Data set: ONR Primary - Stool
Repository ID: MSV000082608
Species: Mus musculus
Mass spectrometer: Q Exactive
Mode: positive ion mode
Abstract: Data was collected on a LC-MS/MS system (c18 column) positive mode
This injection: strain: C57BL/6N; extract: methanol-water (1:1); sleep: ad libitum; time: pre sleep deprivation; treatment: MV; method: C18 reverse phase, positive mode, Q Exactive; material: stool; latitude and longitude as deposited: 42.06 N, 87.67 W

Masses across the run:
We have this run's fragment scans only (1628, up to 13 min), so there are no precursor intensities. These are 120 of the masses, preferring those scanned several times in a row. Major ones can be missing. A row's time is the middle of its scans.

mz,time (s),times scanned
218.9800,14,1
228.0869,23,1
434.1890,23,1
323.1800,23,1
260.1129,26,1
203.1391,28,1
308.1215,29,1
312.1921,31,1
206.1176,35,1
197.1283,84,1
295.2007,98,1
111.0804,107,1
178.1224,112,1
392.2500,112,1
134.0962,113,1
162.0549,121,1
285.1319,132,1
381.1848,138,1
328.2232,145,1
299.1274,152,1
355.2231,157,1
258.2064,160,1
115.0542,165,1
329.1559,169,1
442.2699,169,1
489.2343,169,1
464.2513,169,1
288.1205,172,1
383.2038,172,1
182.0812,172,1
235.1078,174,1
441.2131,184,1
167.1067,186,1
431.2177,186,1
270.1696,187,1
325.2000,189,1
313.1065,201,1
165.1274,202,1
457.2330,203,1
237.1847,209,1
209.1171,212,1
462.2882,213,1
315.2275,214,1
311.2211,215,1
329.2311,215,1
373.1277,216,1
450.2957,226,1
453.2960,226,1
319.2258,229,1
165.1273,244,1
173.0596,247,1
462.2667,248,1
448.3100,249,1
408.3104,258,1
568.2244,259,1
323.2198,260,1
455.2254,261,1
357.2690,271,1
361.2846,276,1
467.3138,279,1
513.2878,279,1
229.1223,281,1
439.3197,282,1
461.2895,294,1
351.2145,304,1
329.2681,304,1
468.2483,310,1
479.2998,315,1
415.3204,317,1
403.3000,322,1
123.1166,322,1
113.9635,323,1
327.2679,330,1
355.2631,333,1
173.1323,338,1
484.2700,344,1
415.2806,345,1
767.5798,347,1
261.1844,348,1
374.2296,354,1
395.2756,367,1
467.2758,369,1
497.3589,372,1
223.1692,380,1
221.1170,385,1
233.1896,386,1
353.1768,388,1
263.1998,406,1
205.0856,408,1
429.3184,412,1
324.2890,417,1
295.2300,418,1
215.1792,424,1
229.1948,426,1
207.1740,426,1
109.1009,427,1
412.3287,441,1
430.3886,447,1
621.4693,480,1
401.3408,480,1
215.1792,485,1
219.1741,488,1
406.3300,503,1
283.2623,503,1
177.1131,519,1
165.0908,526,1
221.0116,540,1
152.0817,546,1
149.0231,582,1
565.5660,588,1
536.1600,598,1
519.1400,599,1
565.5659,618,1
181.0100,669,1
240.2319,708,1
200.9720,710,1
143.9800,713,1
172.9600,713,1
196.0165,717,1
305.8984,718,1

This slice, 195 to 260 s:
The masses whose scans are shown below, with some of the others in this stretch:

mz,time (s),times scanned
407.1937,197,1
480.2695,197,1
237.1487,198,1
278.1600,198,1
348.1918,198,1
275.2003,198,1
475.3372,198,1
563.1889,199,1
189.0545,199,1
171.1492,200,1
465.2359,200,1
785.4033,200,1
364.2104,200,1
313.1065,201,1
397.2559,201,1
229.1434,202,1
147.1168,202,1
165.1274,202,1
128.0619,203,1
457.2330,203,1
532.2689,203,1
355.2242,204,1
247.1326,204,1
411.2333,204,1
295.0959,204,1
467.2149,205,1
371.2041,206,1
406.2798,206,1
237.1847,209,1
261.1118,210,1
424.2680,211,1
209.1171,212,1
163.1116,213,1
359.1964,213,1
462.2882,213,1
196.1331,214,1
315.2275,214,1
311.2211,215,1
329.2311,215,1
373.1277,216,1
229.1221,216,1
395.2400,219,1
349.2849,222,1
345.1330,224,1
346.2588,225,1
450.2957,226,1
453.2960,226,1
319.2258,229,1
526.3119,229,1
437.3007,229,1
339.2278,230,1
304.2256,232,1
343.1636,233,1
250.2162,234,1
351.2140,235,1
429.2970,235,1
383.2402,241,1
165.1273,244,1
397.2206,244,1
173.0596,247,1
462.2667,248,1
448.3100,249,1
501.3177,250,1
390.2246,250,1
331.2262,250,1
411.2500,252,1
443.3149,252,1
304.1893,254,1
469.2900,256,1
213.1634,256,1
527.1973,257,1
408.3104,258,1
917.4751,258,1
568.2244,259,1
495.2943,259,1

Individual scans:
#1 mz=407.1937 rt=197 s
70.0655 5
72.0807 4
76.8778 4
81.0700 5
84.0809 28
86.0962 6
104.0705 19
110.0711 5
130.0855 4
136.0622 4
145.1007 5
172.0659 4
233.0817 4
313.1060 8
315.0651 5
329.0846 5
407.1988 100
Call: Small ions: 145.1007 C11H13+, 110.0711 C5H8N3+, 104.0705 C4H10NO2+, 86.0962 C5H12N+, 84.0809 C5H10N+, 81.0700 C6H9+, 72.0807 C4H10N+, 70.0655 C4H8N+. Formula candidates: C20H23N8O2+, score 0.09. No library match.

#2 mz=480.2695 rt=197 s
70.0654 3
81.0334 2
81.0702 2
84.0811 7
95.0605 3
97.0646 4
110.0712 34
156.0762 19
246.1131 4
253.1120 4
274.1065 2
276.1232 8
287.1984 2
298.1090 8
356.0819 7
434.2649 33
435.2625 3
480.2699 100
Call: Mass differences fit CH2O2 to 434.2649. Formula candidates: C24H38N3O7+, score 0.65. Top candidate: [M+H]+ of C24H37N3O7. Under C24H38N3O7+: peaks explained: 434.2649 C23H36N3O5+, 276.1232 C15H18NO4+, 274.1065 C15H16NO4+, 246.1131 C14H16NO3+, 156.0762 C6H10N3O2+, 110.0712 C5H8N3+, 97.0646 C6H9O+, 95.0605 C5H7N2+, 84.0811 C5H10N+, 81.0702 C6H9+, 81.0334 C5H5O+, 70.0654 C4H8N+. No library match.

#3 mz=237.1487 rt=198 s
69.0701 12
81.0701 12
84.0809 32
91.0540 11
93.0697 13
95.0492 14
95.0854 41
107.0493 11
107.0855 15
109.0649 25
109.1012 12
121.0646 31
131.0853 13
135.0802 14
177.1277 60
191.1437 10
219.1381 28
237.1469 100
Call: Mass differences fit H2O to 219.1381, CH2O2 to 191.1437, C2H4O2 to 177.1277. Small ions: 135.0802 C9H11O+, 131.0853 C10H11+, 121.0646 C8H9O+, 109.1012 C8H13+, 109.0649 C7H9O+, 107.0855 C8H11+, 107.0493 C7H7O+, 95.0854 C7H11+, 95.0492 C6H7O+, 93.0697 C7H9+, 91.0540 C7H7+, 84.0809 C5H10N+, 81.0701 C6H9+, 69.0701 C5H9+. Formula: undetermined. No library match.

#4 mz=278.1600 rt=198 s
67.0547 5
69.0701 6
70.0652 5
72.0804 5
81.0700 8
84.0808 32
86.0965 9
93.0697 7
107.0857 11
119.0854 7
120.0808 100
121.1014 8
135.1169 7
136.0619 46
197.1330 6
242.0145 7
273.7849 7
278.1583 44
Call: Small ions: 136.0619 C5H6N5+, 86.0965 C5H12N+, 84.0808 C5H10N+, 81.0700 C6H9+, 72.0804 C4H10N+, 70.0652 C4H8N+, 69.0701 C5H9+, 67.0547 C5H7+. Formula: undetermined. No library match.

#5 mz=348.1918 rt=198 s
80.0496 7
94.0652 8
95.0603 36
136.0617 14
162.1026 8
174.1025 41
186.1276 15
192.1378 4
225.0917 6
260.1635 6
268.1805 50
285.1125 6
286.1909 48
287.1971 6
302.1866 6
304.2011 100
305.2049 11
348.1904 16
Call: Mass differences fit CO2 to 304.2011. Formula candidates: C18H26N3O4+, score 0.80. Top candidate: [M+H]+ of C18H25N3O4. Under C18H26N3O4+: fragments: 304.2011 C17H26N3O2+, 302.1866 C17H24N3O2+, 286.1909 C17H24N3O+, 268.1805 C17H22N3+, 260.1635 C16H22NO2+, 225.0917 C15H13O2+, 192.1378 C12H18NO+, 186.1276 C13H16N+, 174.1025 C10H12N3+, 162.1026 C9H12N3+, 95.0603 C5H7N2+, 94.0652 C6H8N+, 80.0496 C5H6N+. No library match.

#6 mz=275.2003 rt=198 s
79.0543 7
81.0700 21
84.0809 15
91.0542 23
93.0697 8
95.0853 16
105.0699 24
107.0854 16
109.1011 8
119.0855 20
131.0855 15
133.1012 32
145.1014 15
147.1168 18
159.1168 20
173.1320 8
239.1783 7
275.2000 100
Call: Mass differences fit 2 H2O to 239.1783. Small ions: 173.1320 C13H17+, 159.1168 C12H15+, 147.1168 C11H15+, 145.1014 C11H13+, 133.1012 C10H13+, 131.0855 C10H11+, 119.0855 C9H11+, 109.1011 C8H13+, 107.0854 C8H11+, 105.0699 C8H9+, 95.0853 C7H11+, 93.0697 C7H9+, 91.0542 C7H7+, 84.0809 C5H10N+, 81.0700 C6H9+, 79.0543 C6H7+. Formula: undetermined. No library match.

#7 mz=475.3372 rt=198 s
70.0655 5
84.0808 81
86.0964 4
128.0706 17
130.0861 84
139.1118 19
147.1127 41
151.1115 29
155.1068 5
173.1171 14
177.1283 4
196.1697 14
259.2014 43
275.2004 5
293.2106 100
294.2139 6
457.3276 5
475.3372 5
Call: Small ions: 173.1171 C9H17O3+, 151.1115 C10H15O+, 147.1127 C6H15N2O2+, 139.1118 C9H15O+, 130.0861 C6H12NO2+, 128.0706 C6H10NO2+, 84.0808 C5H10N+, 70.0655 C4H8N+. Formula candidates: C25H43N6O3+, score 0.08. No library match.

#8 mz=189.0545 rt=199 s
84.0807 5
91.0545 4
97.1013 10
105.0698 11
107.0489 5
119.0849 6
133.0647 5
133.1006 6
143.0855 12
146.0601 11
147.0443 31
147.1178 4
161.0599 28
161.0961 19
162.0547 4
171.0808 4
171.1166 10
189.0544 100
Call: Mass differences fit CO to 161.0599, C2H2O to 147.0443. Small ions: 107.0489 C7H7O+, 91.0545 C7H7+, 84.0807 C5H10N+. Formula: undetermined. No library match.

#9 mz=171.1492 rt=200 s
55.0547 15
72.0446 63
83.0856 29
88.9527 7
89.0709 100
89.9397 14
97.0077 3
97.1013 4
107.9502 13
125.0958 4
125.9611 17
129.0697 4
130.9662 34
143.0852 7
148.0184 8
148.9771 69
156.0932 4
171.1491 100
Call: Tentatively 3-Cyclohexyl-1,1-dimethylurea, CN(C)C(=O)NC1CCCCC1 (C9H18N2O, [M+H]+). Confidence 0.59.
Assigned peaks:
  171.1491: C9H19N2O+ precursor
  125.0958: C8H13O+ loss of CH6N2
  97.1013: C7H13+ loss of C2H6N2O
  89.0709: C3H9N2O+ loss of C6H10
  83.0856: C6H11+ loss of C3H8N2O
  72.0446: C3H6NO+ loss of C6H13N
  55.0547: C4H7+ loss of C5H12N2O
Structure candidates for C9H18N2O [M+H]+, most likely first:
  3-Cyclohexyl-1,1-dimethylurea, CN(C)C(=O)NC1CCCCC1, p=0.59
  other, p=0.41

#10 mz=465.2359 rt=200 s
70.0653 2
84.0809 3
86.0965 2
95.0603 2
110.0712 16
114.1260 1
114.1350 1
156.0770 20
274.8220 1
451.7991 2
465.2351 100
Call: Tentative composition C25H34N2NaO5+. Another ion of the same compound would help confirm this.

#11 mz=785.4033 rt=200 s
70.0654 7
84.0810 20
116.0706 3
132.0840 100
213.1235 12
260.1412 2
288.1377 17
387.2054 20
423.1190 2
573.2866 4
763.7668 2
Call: Likely formula C38H56N8O8S ([M+H]+, ion C38H57N8O8S+). Confidence 0.77.
Assigned peaks:
  132.0840: C6H14NS+
  84.0810: C5H10N+
  70.0654: C4H8N+
Structure candidates for C38H56N8O8S [M+H]+, most likely first:
  CSCCC(C(=O)NC(CCC(N)=O)C(=O)NC(C(=O)NC(Cc1c[nH]c2ccccc12)C(=O)N1CCCC1C(=O)N1CCCC1C(=O)O)C(C)C)N(C)C (in silico), p=0.10
  other, p=0.90

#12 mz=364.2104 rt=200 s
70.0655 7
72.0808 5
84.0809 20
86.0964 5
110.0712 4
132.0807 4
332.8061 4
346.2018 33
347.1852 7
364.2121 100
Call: Formula only (level 4): ion C20H30NO5+; adduct uncertain.
Assigned peaks:
  364.2121: C20H30NO5+ precursor
  347.1852: C20H27O5+ loss of NH3
  346.2018: C20H28NO4+ loss of H2O
  132.0807: C9H10N+
  86.0964: C5H12N+
  84.0809: C5H10N+
  72.0808: C4H10N+
  70.0655: C4H8N+

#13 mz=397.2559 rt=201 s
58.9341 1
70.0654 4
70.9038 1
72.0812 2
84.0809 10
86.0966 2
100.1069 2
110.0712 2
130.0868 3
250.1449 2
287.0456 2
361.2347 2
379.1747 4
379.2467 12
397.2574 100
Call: Mass differences fit H2O to 379.2467, 2 H2O to 361.2347. Small ions: 130.0868 C6H12NO2+, 110.0712 C5H8N3+, 86.0966 C5H12N+, 84.0809 C5H10N+, 72.0812 C4H10N+, 70.0654 C4H8N+. Formula: undetermined. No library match.

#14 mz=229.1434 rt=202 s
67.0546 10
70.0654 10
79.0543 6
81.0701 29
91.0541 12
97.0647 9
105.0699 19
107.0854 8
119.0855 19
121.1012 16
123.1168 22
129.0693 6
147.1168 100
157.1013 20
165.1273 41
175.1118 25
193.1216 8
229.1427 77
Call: Mass differences fit 3 H2O to 175.1118, CH2O2 + H2O to 165.1273. Small ions: 165.1273 C11H17O+, 123.1168 C9H15+, 121.1012 C9H13+, 107.0854 C8H11+, 97.0647 C6H9O+, 81.0701 C6H9+, 79.0543 C6H7+, 70.0654 C4H8N+, 67.0546 C5H7+. Formula: undetermined. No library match.

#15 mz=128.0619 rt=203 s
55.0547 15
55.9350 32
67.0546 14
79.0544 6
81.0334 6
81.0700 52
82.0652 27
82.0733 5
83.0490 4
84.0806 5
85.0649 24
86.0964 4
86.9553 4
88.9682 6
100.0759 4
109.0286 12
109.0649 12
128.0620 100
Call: Small ions: 67.0546 C5H7+. Formula: undetermined. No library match.

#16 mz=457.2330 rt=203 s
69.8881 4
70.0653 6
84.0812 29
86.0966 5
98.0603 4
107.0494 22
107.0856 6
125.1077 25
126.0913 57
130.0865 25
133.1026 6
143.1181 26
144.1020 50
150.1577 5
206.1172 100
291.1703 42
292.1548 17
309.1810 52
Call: Formula candidates: C25H33N2O6+, score 0.58. Top candidate: [M+H]+ of C25H32N2O6. Under C25H33N2O6+: peaks explained: 309.1810 C16H25N2O4+, 292.1548 C16H22NO4+, 291.1703 C16H23N2O3+, 206.1172 C12H16NO2+, 144.1020 C7H14NO2+, 143.1181 C7H15N2O+, 130.0865 C6H12NO2+, 126.0913 C7H12NO+, 125.1077 C7H13N2+, 107.0856 C8H11+, 107.0494 C7H7O+, 98.0603 C5H8NO+, 86.0966 C5H12N+, 84.0812 C5H10N+, 70.0653 C4H8N+. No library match.

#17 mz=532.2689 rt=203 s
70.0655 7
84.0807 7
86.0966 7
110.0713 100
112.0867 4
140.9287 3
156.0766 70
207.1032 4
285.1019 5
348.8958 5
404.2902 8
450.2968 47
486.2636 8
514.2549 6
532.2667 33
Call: Small ions: 156.0766 C6H10N3O2+, 110.0713 C5H8N3+, 86.0966 C5H12N+, 84.0807 C5H10N+, 70.0655 C4H8N+. Formula candidates: C24H42N3O8S+, score 0.44. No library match.

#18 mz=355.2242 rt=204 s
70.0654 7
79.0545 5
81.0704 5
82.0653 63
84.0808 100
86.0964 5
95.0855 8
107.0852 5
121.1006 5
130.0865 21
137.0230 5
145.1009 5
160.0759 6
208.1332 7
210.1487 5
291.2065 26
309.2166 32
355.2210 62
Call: Small ions: 130.0865 C6H12NO2+, 95.0855 C7H11+, 86.0964 C5H12N+, 84.0808 C5H10N+, 82.0653 C5H8N+, 81.0704 C6H9+, 70.0654 C4H8N+. Formula: undetermined. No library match.

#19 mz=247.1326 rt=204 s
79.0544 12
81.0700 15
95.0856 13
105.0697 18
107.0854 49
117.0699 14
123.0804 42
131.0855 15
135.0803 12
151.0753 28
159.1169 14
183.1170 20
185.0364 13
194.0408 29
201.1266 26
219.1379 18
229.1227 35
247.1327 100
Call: Mass differences fit H2O to 229.1227, CO to 219.1379, CH2O2 to 201.1266, CH2O2 + H2O to 183.1170. Small ions: 159.1169 C12H15+, 135.0803 C9H11O+, 131.0855 C10H11+, 123.0804 C8H11O+, 117.0699 C9H9+, 107.0854 C8H11+, 105.0697 C8H9+, 95.0856 C7H11+, 81.0700 C6H9+, 79.0544 C6H7+. Formula: undetermined. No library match.

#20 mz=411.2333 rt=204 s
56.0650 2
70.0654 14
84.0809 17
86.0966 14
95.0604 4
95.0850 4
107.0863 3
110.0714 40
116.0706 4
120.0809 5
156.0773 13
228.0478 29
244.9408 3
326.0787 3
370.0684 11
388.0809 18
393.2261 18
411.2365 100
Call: Small ions: 120.0809 C8H10N+, 116.0706 C5H10NO2+, 110.0714 C5H8N3+, 95.0850 C7H11+, 95.0604 C5H7N2+, 86.0966 C5H12N+, 84.0809 C5H10N+, 70.0654 C4H8N+. Formula: undetermined. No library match.

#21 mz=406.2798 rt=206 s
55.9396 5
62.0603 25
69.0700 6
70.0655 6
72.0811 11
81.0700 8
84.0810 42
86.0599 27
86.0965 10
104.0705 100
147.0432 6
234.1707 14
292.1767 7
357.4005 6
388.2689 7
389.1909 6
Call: Tentative composition C20H40NO7+. Another ion of the same compound would help confirm this. Confidence 0.58.
Assigned peaks:
  388.2689: C20H38NO6+ loss of H2O
  234.1707: C11H24NO4+ loss of C9H16O3
  147.0432: C9H7O2+
  81.0700: C6H9+
  69.0700: C5H9+

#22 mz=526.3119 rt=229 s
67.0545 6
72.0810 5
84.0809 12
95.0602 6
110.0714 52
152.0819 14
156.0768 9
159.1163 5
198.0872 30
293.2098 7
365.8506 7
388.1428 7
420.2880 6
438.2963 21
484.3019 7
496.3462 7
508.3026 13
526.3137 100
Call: Likely formula C26H43N3O8 ([M+H]+, ion C26H44N3O8+). Confidence 0.91.
Assigned peaks:
  526.3137: C26H44N3O8+ precursor
  508.3026: C26H42N3O7+ loss of H2O
  484.3019: C24H42N3O7+ loss of C2H2O
  438.2963: C23H40N3O5+ loss of C3H4O3
  420.2880: C25H40O5+•
  198.0872: C8H12N3O3+
  159.1163: C12H15+
  156.0768: C6H10N3O2+
  152.0819: C7H10N3O+
  110.0714: C5H8N3+
  95.0602: C5H7N2+
  84.0809: C5H10N+
  72.0810: C4H10N+
  67.0545: C5H7+

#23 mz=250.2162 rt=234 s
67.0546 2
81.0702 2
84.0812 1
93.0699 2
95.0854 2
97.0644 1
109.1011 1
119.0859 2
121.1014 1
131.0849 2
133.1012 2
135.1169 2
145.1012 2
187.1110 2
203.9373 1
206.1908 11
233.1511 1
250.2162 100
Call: Ion formula C16H28NO+; adduct and structure open. Confidence 0.99.
Assigned peaks:
  250.2162: C16H28NO+ precursor
  206.1908: C14H24N+ loss of C2H4O
  135.1169: C10H15+ loss of C6H13NO
  133.1012: C10H13+ loss of C6H15NO
  131.0849: C10H11+
  121.1014: C9H13+ loss of C7H15NO
  119.0859: C9H11+ loss of C7H17NO
  109.1011: C8H13+ loss of C8H15NO
  97.0644: C6H9O+ loss of C10H19N
  95.0854: C7H11+ loss of C9H17NO
  93.0699: C7H9+ loss of C9H19NO
  84.0812: C5H10N+ loss of C11H18O
  81.0702: C6H9+ loss of C10H19NO
  67.0546: C5H7+ loss of C11H21NO

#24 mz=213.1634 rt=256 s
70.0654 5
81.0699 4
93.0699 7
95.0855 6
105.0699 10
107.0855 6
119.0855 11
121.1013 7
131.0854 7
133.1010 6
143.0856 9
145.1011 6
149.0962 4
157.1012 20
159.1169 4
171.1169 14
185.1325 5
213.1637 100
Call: Mass differences fit C2H4 to 185.1325, C3H6 to 171.1169, C4H8 to 157.1012, C5H8 to 145.1011. Small ions: 171.1169 C13H15+, 159.1169 C12H15+, 157.1012 C12H13+, 145.1011 C11H13+, 143.0856 C11H11+, 133.1010 C10H13+, 131.0854 C10H11+, 121.1013 C9H13+, 119.0855 C9H11+, 107.0855 C8H11+, 105.0699 C8H9+, 95.0855 C7H11+, 93.0699 C7H9+, 81.0699 C6H9+. Formula: undetermined. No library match.

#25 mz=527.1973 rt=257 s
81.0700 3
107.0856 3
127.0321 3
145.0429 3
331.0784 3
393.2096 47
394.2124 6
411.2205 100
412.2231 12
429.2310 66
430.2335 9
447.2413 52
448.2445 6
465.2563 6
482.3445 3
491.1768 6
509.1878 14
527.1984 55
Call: Mass differences fit H2O to 509.1878, SO3 to 447.2413. Formula: undetermined. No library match.

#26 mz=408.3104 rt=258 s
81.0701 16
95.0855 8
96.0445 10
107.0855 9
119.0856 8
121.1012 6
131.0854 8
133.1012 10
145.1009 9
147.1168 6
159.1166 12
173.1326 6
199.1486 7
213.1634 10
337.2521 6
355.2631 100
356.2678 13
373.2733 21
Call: Tentatively 7alpha-hydroxy-3-oxo-5beta-cholan-24-oate, CC(CCC(=O)O)C1CCC2C3C(O)CC4CC(=O)CCC4(C)C3CCC12C or a related isomer (C24H38O4, [M+NH4]+). Confidence 0.68. Likely class: Steroids and steroid derivatives.
Assigned peaks:
  373.2733: C24H37O3+ loss of H2O + NH3
  355.2631: C24H35O2+ loss of 2 H2O + NH3
  337.2521: C24H33O+
  213.1634: C16H21+
  199.1486: C15H19+
  173.1326: C13H17+
  159.1166: C12H15+
  147.1168: C11H15+
  145.1009: C11H13+
  133.1012: C10H13+
  131.0854: C10H11+
  121.1012: C9H13+
  119.0856: C9H11+
  107.0855: C8H11+
  95.0855: C7H11+
  81.0701: C6H9+

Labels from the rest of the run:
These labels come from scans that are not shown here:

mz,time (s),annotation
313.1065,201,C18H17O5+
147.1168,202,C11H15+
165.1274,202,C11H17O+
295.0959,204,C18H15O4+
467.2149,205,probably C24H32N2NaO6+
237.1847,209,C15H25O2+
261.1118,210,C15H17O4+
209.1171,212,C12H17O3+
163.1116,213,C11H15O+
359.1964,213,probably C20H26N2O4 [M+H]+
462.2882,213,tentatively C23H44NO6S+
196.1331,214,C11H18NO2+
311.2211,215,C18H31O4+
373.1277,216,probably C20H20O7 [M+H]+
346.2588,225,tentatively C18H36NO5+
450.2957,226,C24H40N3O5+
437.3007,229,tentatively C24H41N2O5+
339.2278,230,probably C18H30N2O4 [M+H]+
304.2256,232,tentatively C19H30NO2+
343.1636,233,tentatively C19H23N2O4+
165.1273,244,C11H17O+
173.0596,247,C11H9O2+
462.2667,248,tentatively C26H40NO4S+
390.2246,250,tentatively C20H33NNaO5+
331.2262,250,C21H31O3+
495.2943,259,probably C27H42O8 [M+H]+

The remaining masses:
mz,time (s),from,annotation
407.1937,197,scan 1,unknown
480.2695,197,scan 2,unknown
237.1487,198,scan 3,unknown
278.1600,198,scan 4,unknown
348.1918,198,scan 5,unknown
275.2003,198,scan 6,unknown
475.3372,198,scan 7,unknown
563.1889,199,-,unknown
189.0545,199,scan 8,unknown
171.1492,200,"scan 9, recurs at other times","tentatively 3-Cyclohexyl-1,1-dimethylurea, C9H18N2O [M+H]+ (perhaps background, or a peak's tail)"
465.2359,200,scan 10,tentatively C25H34N2NaO5+
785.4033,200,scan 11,probably C38H56N8O8S [M+H]+
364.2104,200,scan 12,C20H30NO5+
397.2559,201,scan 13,unknown
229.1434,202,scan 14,unknown
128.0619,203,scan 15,unknown
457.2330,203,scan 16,unknown
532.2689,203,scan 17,unknown
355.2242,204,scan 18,unknown
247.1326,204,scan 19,unknown
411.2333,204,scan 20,unknown
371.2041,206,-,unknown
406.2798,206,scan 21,tentatively C20H40NO7+
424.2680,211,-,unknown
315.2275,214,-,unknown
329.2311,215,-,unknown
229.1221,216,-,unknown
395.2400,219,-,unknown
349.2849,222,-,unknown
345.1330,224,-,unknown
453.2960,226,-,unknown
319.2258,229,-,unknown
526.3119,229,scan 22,probably C26H43N3O8 [M+H]+
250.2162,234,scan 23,C16H28NO+
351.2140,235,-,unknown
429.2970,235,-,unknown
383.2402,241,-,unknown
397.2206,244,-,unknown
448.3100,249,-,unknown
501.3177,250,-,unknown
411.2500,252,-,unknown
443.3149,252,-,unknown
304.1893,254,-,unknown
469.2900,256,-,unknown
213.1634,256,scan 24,unknown
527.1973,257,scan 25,unknown
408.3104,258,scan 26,"tentatively 7alpha-hydroxy-3-oxo-5beta-cholan-24-oate or an isomer, C24H38O4 [M+NH4]+"
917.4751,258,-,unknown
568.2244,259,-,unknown